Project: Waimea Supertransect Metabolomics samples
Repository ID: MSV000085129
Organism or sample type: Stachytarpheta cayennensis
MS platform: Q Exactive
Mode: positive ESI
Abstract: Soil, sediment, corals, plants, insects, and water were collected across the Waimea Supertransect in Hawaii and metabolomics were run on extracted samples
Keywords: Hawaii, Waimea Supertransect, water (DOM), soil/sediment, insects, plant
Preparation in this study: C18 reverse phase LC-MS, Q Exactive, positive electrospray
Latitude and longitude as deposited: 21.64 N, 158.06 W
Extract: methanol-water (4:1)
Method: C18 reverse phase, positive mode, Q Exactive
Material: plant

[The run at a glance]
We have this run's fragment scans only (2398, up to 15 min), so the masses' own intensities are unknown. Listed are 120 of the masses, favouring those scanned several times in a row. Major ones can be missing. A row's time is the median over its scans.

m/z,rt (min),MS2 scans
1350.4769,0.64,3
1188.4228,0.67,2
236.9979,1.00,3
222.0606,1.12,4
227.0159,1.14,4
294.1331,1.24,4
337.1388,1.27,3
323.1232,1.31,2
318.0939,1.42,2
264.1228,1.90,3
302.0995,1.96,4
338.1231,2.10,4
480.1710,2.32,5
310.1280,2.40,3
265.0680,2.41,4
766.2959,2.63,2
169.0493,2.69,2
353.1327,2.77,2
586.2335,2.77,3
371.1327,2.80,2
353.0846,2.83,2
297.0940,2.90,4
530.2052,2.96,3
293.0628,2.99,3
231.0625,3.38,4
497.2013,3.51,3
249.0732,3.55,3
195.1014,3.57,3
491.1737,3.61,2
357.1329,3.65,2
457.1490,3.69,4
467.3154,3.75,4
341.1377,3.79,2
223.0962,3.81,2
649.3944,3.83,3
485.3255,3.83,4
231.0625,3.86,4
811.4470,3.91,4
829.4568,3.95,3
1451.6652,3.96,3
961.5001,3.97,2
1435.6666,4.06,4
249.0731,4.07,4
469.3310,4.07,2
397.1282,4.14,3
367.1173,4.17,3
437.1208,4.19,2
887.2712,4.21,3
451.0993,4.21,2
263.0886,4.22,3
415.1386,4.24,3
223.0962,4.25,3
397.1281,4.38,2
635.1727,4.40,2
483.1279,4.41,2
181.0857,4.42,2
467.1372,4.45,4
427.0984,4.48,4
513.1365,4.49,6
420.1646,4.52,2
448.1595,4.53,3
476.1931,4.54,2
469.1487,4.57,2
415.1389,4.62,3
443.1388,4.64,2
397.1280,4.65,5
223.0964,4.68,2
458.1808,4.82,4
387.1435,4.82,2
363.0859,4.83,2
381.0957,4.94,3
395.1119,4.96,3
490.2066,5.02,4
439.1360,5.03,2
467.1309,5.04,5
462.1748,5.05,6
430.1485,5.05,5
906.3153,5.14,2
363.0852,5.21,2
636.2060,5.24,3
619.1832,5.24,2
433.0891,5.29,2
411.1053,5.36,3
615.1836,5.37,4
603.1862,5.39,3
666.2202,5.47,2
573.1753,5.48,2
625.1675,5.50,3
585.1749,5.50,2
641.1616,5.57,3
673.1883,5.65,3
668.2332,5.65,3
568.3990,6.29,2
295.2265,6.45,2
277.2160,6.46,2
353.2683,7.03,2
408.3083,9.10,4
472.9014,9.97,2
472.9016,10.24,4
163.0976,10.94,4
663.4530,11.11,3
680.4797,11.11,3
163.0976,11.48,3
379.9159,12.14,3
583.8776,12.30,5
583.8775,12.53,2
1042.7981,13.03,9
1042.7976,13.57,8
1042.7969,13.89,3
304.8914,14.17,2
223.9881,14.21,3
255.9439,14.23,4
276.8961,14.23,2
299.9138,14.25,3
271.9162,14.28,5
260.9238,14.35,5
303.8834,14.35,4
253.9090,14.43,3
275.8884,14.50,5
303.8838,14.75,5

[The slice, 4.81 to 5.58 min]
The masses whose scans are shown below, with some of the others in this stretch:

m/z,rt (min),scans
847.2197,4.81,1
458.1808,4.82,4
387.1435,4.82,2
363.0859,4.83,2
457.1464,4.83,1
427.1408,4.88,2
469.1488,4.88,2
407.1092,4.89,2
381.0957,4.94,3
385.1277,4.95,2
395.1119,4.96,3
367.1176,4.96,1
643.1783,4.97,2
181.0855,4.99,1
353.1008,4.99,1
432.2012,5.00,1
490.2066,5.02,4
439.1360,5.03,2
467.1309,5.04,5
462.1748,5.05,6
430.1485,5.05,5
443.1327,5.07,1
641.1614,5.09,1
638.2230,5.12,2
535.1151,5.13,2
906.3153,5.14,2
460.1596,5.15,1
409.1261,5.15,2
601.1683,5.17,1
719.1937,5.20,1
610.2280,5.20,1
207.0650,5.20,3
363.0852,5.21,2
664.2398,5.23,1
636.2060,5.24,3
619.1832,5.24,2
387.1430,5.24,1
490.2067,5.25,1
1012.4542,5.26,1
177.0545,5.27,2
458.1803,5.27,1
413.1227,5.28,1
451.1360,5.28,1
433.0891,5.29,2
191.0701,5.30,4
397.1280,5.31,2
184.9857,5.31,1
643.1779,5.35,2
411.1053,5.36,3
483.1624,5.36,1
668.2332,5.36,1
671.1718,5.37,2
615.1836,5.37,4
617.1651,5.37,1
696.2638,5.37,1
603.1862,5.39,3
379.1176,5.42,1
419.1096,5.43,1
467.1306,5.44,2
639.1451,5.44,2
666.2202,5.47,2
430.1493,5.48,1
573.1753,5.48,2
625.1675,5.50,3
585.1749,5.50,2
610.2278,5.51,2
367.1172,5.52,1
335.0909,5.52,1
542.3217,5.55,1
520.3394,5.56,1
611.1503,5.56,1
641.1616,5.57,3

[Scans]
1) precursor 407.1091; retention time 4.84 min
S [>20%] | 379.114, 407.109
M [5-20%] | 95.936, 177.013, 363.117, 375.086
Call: Mass differences fit CO to 379.114.

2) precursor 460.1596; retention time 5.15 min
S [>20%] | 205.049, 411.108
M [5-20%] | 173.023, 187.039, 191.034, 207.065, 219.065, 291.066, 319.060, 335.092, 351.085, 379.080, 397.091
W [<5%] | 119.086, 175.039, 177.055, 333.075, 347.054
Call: Tentative composition C23H26NO9+. Estimated probability 0.80.
Peak formulas, by exact mass:
- 119.086 C9H11+
- 187.039 C11H7O3+
- 191.034 C10H7O4+
- 205.049 C11H9O4+
- 207.065 C11H11O4+
- 219.065 C12H11O4+
- 335.092 C20H15O5+
- 411.108 C22H19O8+

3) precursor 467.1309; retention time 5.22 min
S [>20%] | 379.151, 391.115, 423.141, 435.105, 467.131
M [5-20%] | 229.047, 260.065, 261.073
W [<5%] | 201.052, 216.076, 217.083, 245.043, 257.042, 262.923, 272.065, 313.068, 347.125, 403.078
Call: C23H24NaO9+; most likely C23H24O9 as [M+Na]+. No structure assigned. Estimated probability 0.96.
Peak formulas, by exact mass:
- 201.052 C10H10NaO3+
- 229.047 C11H10NaO4+
- 245.043 C11H10NaO5+
- 257.042 C12H10NaO5+
- 260.065 C12H13NaO5+•
- 261.073 C12H14NaO5+
- 347.125 C20H20NaO4+
- 379.151 C21H24NaO5+
- 391.115 C21H20NaO6+
- 423.141 C22H24NaO7+
- 435.105 C22H20NaO8+
- 467.131 C23H24NaO9+ (precursor)

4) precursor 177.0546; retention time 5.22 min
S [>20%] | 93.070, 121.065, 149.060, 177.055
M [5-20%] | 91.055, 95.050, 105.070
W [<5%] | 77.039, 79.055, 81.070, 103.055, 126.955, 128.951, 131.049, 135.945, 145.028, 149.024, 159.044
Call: Composition C10H9O3+; not identified further. Estimated probability 1.00.
Peak formulas, by exact mass:
- 91.055 C7H7+
- 93.070 C7H9+
- 95.050 C6H7O+
- 105.070 C8H9+
- 121.065 C8H9O+
- 149.060 C9H9O2+
- 177.055 C10H9O3+ (precursor)

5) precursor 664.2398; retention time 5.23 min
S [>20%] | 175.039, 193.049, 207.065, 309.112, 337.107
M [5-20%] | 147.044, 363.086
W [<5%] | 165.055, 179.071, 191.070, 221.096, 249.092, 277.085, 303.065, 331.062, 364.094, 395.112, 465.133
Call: Ranked ion formulas (unconfirmed): C35H38NO12+, score 0.12.

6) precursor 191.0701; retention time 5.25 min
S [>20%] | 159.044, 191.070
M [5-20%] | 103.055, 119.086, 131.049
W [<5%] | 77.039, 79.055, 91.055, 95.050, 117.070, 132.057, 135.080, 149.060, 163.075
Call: Composition C11H11O3+; not identified further. Estimated probability 1.00.
Peak formulas, by exact mass:
- 103.055 C8H7+
- 119.086 C9H11+
- 131.049 C9H7O+
- 159.044 C10H7O2+
- 191.070 C11H11O3+ (precursor)

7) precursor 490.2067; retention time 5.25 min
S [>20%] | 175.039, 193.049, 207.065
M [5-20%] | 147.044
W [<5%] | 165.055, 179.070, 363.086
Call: Tentative composition C25H32NO9+. Estimated probability 0.51.
Peak formulas, by exact mass:
- 147.044 C9H7O2+
- 175.039 C10H7O3+
- 193.049 C10H9O4+
- 207.065 C11H11O4+

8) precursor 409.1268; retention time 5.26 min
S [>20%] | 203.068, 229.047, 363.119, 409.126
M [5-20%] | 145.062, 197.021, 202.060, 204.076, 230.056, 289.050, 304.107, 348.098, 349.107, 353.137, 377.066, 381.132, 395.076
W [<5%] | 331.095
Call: C21H22NaO7+; most likely C21H22O7 as [M+Na]+. No structure assigned. A better scan would help confirm this. Estimated probability 0.72.
Peak formulas, by exact mass:
- 145.062 C8H10NaO+
- 197.021 C10H6NaO3+
- 202.060 C10H11NaO3+•
- 203.068 C10H12NaO3+
- 204.076 C10H13NaO3+•
- 229.047 C11H10NaO4+
- 230.056 C11H11NaO4+•
- 304.107 C18H17NaO3+•
- 331.095 C19H16NaO4+
- 348.098 C19H17NaO5+•
- 349.107 C21H17O5+
- 353.137 C19H22NaO5+
- 381.132 C20H22NaO6+
- 409.126 C21H22NaO7+ (precursor)

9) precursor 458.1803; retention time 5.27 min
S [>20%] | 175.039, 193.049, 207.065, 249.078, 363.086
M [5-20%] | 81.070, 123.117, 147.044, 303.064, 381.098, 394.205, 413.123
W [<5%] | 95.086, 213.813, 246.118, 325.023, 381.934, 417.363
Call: Level 4: C24H28NO8+.
Peak formulas, by exact mass:
- 81.070 C6H9+
- 95.086 C7H11+
- 123.117 C9H15+
- 147.044 C9H7O2+
- 175.039 C10H7O3+
- 193.049 C10H9O4+
- 207.065 C11H11O4+
- 249.078 C16H11NO2+•
- 363.086 C21H15O6+
- 381.098 C21H17O7+
- 413.123 C22H21O8+

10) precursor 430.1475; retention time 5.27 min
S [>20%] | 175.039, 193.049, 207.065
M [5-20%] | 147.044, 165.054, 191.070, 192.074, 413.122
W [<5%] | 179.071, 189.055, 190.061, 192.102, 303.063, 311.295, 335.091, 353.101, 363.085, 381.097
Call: Composition C22H24NO8+; not identified further. Estimated probability 0.95.
Peak formulas, by exact mass:
- 147.044 C9H7O2+
- 165.054 C9H9O3+
- 175.039 C10H7O3+
- 191.070 C11H11O3+
- 192.102 C11H14NO2+
- 193.049 C10H9O4+
- 207.065 C11H11O4+
- 381.097 C21H17O7+

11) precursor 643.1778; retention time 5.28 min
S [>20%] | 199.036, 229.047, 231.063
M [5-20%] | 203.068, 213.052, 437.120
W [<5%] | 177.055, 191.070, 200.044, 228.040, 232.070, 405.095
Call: C33H32NaO12+; most likely C33H32O12 as [M+Na]+. No structure assigned. Estimated probability 0.80.
Peak formulas, by exact mass:
- 199.036 C10H8NaO3+
- 203.068 C10H12NaO3+
- 213.052 C11H10NaO3+
- 229.047 C11H10NaO4+
- 231.063 C11H12NaO4+
- 437.120 C22H22NaO8+

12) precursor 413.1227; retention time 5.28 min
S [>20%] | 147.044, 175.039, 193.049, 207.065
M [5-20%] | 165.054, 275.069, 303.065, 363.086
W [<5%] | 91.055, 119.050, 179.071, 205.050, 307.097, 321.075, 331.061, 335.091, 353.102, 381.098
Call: Tentative composition C22H21O8+. Estimated probability 0.59.
Peak formulas, by exact mass:
- 147.044 C9H7O2+
- 165.054 C9H9O3+
- 175.039 C10H7O3+
- 193.049 C10H9O4+
- 207.065 C11H11O4+
- 303.065 C19H11O4+
- 363.086 C21H15O6+

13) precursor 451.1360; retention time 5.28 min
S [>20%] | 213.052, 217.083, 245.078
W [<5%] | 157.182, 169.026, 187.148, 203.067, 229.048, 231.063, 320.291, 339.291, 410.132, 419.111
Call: C23H24NaO8+; most likely C23H24O8 as [M+Na]+. No structure assigned. Estimated probability 0.87.
Peak formulas, by exact mass:
- 213.052 C11H10NaO3+
- 217.083 C11H14NaO3+
- 245.078 C12H14NaO4+

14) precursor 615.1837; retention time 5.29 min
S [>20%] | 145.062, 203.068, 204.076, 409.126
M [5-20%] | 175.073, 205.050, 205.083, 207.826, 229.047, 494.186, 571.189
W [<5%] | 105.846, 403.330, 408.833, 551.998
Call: Tentative composition C32H32NaO11+. A better scan would help confirm this. Estimated probability 0.70.
Peak formulas, by exact mass:
- 145.062 C8H10NaO+
- 175.073 C9H12NaO2+
- 203.068 C10H12NaO3+
- 204.076 C10H13NaO3+•
- 205.050 C11H9O4+
- 205.083 C10H14NaO3+
- 229.047 C11H10NaO4+
- 409.126 C21H22NaO7+

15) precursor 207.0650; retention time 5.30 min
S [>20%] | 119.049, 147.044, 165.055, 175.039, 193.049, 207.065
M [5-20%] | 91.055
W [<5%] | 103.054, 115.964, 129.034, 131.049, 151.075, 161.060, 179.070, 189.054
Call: Composition C11H11O4+; not identified further. Estimated probability 1.00.
Peak formulas, by exact mass:
- 91.055 C7H7+
- 119.049 C8H7O+
- 129.034 C9H5O+
- 147.044 C9H7O2+
- 165.055 C9H9O3+
- 175.039 C10H7O3+
- 179.070 C10H11O3+
- 193.049 C10H9O4+
- 207.065 C11H11O4+ (precursor)

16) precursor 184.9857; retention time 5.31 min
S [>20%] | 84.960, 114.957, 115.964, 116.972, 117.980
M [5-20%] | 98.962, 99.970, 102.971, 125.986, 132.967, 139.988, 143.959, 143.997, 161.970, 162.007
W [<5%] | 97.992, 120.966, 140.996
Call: Likely inorganic or metal-containing ion. Estimated probability 0.80.

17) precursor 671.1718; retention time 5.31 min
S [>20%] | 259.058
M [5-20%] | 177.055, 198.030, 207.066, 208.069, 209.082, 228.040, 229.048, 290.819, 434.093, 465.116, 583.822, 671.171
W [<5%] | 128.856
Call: Tentative composition C34H32NaO13+. A better scan would help confirm this. Estimated probability 0.69.
Peak formulas, by exact mass:
- 177.055 C10H9O3+
- 207.066 C11H11O4+
- 209.082 C11H13O4+
- 229.048 C11H10NaO4+
- 259.058 C12H12NaO5+
- 465.116 C23H22NaO9+
- 671.171 C34H32NaO13+ (precursor)

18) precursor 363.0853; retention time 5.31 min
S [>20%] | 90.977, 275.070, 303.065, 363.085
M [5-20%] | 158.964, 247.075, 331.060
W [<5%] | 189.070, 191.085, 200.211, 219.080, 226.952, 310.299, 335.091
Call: Tentative composition C21H15O6+. Estimated probability 0.81.
Peak formulas, by exact mass:
- 191.085 C15H11+
- 219.080 C16H11O+
- 247.075 C17H11O2+
- 275.070 C18H11O3+
- 303.065 C19H11O4+
- 331.060 C20H11O5+
- 363.085 C21H15O6+ (precursor)

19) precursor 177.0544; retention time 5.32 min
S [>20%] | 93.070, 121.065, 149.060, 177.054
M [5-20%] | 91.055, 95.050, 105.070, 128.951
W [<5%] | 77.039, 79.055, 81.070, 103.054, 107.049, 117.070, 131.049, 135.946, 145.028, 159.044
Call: Composition C10H9O3+; not identified further. Estimated probability 1.00.
Peak formulas, by exact mass:
- 91.055 C7H7+
- 93.070 C7H9+
- 95.050 C6H7O+
- 105.070 C8H9+
- 121.065 C8H9O+
- 149.060 C9H9O2+
- 177.054 C10H9O3+ (precursor)

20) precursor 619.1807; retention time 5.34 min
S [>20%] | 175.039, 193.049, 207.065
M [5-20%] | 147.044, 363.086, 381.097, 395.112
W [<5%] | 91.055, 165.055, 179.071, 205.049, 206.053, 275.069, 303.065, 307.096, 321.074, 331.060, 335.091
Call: Tentative composition C33H31O12+. Estimated probability 0.75.
Peak formulas, by exact mass:
- 147.044 C9H7O2+
- 175.039 C10H7O3+
- 193.049 C10H9O4+
- 207.065 C11H11O4+
- 303.065 C19H11O4+
- 363.086 C21H15O6+
- 381.097 C21H17O7+
- 395.112 C22H19O7+

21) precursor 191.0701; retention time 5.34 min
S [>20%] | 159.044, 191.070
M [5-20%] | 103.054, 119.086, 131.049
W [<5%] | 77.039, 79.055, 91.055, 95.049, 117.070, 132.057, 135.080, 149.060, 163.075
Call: Composition C11H11O3+; not identified further. Estimated probability 1.00.
Peak formulas, by exact mass:
- 103.054 C8H7+
- 119.086 C9H11+
- 131.049 C9H7O+
- 159.044 C10H7O2+
- 191.070 C11H11O3+ (precursor)

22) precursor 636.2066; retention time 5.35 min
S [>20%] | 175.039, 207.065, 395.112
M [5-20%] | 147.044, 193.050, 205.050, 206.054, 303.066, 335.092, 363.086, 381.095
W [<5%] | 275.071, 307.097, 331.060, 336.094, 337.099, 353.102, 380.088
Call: C33H34NO12+; most likely C33H30O12 as [M+NH4]+. No structure assigned. Estimated probability 0.84.
Peak formulas, by exact mass:
- 147.044 C9H7O2+
- 175.039 C10H7O3+
- 193.050 C10H9O4+
- 205.050 C11H9O4+
- 207.065 C11H11O4+
- 303.066 C19H11O4+
- 335.092 C20H15O5+
- 363.086 C21H15O6+
- 395.112 C22H19O7+

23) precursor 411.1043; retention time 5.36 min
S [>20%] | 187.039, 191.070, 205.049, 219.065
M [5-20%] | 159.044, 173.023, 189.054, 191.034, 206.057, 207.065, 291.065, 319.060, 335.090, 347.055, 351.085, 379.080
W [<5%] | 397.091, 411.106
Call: Mass differences fit CH4O to 379.080.

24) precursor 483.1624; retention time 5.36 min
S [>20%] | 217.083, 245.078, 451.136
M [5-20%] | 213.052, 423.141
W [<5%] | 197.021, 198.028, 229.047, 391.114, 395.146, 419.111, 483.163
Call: Tentative composition C24H28NaO9+. Estimated probability 0.62.
Candidates for C24H28O9 [M+Na]+, with the chance of each:
- COC(=O)C=CC1=CC2C(=O)C(OC)(OC)C1C(C(=O)OC)C2c1ccc(OC)c(OC)c1, p=0.36
- not listed, p=0.64
Peak formulas, by exact mass:
- 213.052 C11H10NaO3+
- 217.083 C11H14NaO3+
- 245.078 C12H14NaO4+
- 423.141 C22H24NaO7+
- 451.136 C23H24NaO8+
- 483.163 C24H28NaO9+ (precursor)

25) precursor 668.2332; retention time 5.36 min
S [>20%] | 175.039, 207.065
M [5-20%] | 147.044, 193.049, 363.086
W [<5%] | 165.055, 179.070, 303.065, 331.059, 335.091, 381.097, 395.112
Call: Tentative composition C34H38NO13+. Estimated probability 0.70.
Peak formulas, by exact mass:
- 147.044 C9H7O2+
- 175.039 C10H7O3+
- 193.049 C10H9O4+
- 207.065 C11H11O4+
- 363.086 C21H15O6+

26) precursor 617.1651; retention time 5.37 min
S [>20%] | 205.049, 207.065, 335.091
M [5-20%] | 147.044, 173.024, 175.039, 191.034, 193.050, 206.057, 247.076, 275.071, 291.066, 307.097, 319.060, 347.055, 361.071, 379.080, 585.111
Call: Ranked ion formulas (unconfirmed): C33H29O12+, score 0.78. Top candidate: [M+H]+ of C33H28O12. If C33H29O12+: peaks explained: 379.080 C21H15O7+, 361.071 C21H13O6+, 347.055 C20H11O6+, 335.091 C20H15O5+, 319.060 C19H11O5+, 307.097 C19H15O4+, 291.066 C18H11O4+, 275.071 C18H11O3+, 247.076 C17H11O2+, 207.065 C11H11O4+, 205.049 C11H9O4+, 193.050 C10H9O4+, 191.034 C10H7O4+, 175.039 C10H7O3+, 147.044 C9H7O2+.

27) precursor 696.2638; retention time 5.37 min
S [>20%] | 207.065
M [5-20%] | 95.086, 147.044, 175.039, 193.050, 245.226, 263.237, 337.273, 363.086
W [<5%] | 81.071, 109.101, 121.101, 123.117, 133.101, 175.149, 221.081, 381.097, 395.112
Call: Fragments with one fitting formula: 95.086 C7H11+. Ranked ion formulas (unconfirmed): C36H42NO13+, score 0.45.

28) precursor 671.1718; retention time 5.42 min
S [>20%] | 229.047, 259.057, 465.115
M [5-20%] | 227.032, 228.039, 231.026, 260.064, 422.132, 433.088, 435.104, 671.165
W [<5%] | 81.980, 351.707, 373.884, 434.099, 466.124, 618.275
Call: Tentative composition C34H32NaO13+. Estimated probability 0.66.
Peak formulas, by exact mass:
- 227.032 C11H8NaO4+
- 228.039 C11H9NaO4+•
- 229.047 C11H10NaO4+
- 231.026 C10H8NaO5+
- 259.057 C12H12NaO5+
- 435.104 C22H20NaO8+
- 465.115 C23H22NaO9+

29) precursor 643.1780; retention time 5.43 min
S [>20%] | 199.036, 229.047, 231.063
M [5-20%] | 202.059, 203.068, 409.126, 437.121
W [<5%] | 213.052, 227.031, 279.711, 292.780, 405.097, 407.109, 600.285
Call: C33H32NaO12+; most likely C33H32O12 as [M+Na]+. No structure assigned. Estimated probability 0.79.
Peak formulas, by exact mass:
- 199.036 C10H8NaO3+
- 203.068 C10H12NaO3+
- 213.052 C11H10NaO3+
- 229.047 C11H10NaO4+
- 231.063 C11H12NaO4+
- 409.126 C21H22NaO7+
- 437.121 C22H22NaO8+

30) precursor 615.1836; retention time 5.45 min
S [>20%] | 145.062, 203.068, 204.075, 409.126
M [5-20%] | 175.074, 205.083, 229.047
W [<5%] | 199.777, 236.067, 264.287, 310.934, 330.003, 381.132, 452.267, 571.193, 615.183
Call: Tentative composition C32H32NaO11+. A better scan would help confirm this. Estimated probability 0.70.
Peak formulas, by exact mass:
- 145.062 C8H10NaO+
- 175.074 C9H12NaO2+
- 203.068 C10H12NaO3+
- 204.075 C10H13NaO3+•
- 205.083 C10H14NaO3+
- 229.047 C11H10NaO4+
- 409.126 C21H22NaO7+
- 571.193 C31H32NaO9+
- 615.183 C32H32NaO11+ (precursor)

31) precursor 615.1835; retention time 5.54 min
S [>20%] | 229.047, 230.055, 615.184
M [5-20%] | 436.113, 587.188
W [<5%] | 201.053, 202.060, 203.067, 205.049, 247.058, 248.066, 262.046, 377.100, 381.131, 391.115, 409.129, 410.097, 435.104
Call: Tentative composition C32H32NaO11+. Estimated probability 0.61.
Peak formulas, by exact mass:
- 229.047 C11H10NaO4+
- 230.055 C11H11NaO4+•
- 409.129 C23H21O7+
- 435.104 C22H20NaO8+
- 587.188 C31H32NaO10+
- 615.184 C32H32NaO11+ (precursor)

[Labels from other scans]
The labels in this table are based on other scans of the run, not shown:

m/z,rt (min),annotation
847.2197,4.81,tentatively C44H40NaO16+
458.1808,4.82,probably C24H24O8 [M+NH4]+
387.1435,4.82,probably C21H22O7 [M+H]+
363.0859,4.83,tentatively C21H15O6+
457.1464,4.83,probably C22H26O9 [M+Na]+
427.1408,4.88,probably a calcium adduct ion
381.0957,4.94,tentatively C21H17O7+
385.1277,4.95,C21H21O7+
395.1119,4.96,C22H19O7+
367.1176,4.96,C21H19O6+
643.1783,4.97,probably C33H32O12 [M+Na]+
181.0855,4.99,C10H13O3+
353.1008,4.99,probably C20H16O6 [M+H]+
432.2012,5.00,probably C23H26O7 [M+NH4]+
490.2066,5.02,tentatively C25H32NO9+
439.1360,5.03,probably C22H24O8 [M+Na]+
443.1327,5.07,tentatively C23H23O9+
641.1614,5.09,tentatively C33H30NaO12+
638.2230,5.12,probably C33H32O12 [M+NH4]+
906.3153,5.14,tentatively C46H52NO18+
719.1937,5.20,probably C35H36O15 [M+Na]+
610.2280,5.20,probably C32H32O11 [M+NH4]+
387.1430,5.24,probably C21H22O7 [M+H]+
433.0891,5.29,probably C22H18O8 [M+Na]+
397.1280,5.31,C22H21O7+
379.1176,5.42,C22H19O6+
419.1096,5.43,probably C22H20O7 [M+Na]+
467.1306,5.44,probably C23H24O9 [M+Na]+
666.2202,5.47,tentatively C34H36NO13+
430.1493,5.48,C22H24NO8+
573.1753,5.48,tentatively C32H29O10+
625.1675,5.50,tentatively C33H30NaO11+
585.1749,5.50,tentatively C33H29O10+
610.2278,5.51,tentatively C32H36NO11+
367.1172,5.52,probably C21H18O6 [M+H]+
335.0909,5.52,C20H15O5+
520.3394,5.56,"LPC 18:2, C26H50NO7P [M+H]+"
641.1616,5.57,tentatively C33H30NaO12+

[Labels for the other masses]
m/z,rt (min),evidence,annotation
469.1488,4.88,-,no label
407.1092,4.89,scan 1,no label
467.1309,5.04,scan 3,probably C23H24O9 [M+Na]+
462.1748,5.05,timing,probably [M+NH4]+ of the molecule that gives 467.1309 (C23H24O9)
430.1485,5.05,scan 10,C22H24NO8+
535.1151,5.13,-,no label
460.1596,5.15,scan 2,tentatively C23H26NO9+
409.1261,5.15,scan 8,probably C21H22O7 [M+Na]+
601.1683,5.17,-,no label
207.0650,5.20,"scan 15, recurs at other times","C11H11O4+ (perhaps background, or a peak's tail)"
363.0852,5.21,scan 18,tentatively C21H15O6+
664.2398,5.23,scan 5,no label
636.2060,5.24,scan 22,probably C33H30O12 [M+NH4]+
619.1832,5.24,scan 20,tentatively C33H31O12+
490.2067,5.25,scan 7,tentatively C25H32NO9+
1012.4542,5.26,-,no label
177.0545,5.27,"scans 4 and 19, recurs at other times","C10H9O3+ (perhaps background, or a peak's tail)"
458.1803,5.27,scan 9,C24H28NO8+
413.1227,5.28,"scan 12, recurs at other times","tentatively C22H21O8+ (perhaps background, or a peak's tail)"
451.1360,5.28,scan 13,probably C23H24O8 [M+Na]+
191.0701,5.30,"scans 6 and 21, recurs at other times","C11H11O3+ (perhaps background, or a peak's tail)"
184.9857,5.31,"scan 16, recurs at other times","probably an inorganic or metal-containing ion (perhaps background, or a peak's tail)"
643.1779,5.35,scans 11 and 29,probably C33H32O12 [M+Na]+
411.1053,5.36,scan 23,no label
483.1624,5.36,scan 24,tentatively C24H28NaO9+
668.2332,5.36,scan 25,tentatively C34H38NO13+
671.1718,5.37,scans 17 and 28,tentatively C34H32NaO13+
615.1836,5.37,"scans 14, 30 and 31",tentatively C32H32NaO11+
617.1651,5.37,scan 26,no label
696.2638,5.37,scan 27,no label
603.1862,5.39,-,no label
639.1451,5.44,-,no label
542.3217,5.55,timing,probably [M+Na]+ of the molecule that gives 520.3394 (LPC 18:2)
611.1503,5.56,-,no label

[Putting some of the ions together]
- At 5.04 min, 2 masses probably come from one molecule, C23H24O9: 467.1309 [M+Na]+ and 462.1748 [M+NH4]+.
- At 5.56 min, 2 masses probably come from one molecule, LPC 18:2 (C26H50NO7P): 520.3394 [M+H]+ and 542.3217 [M+Na]+.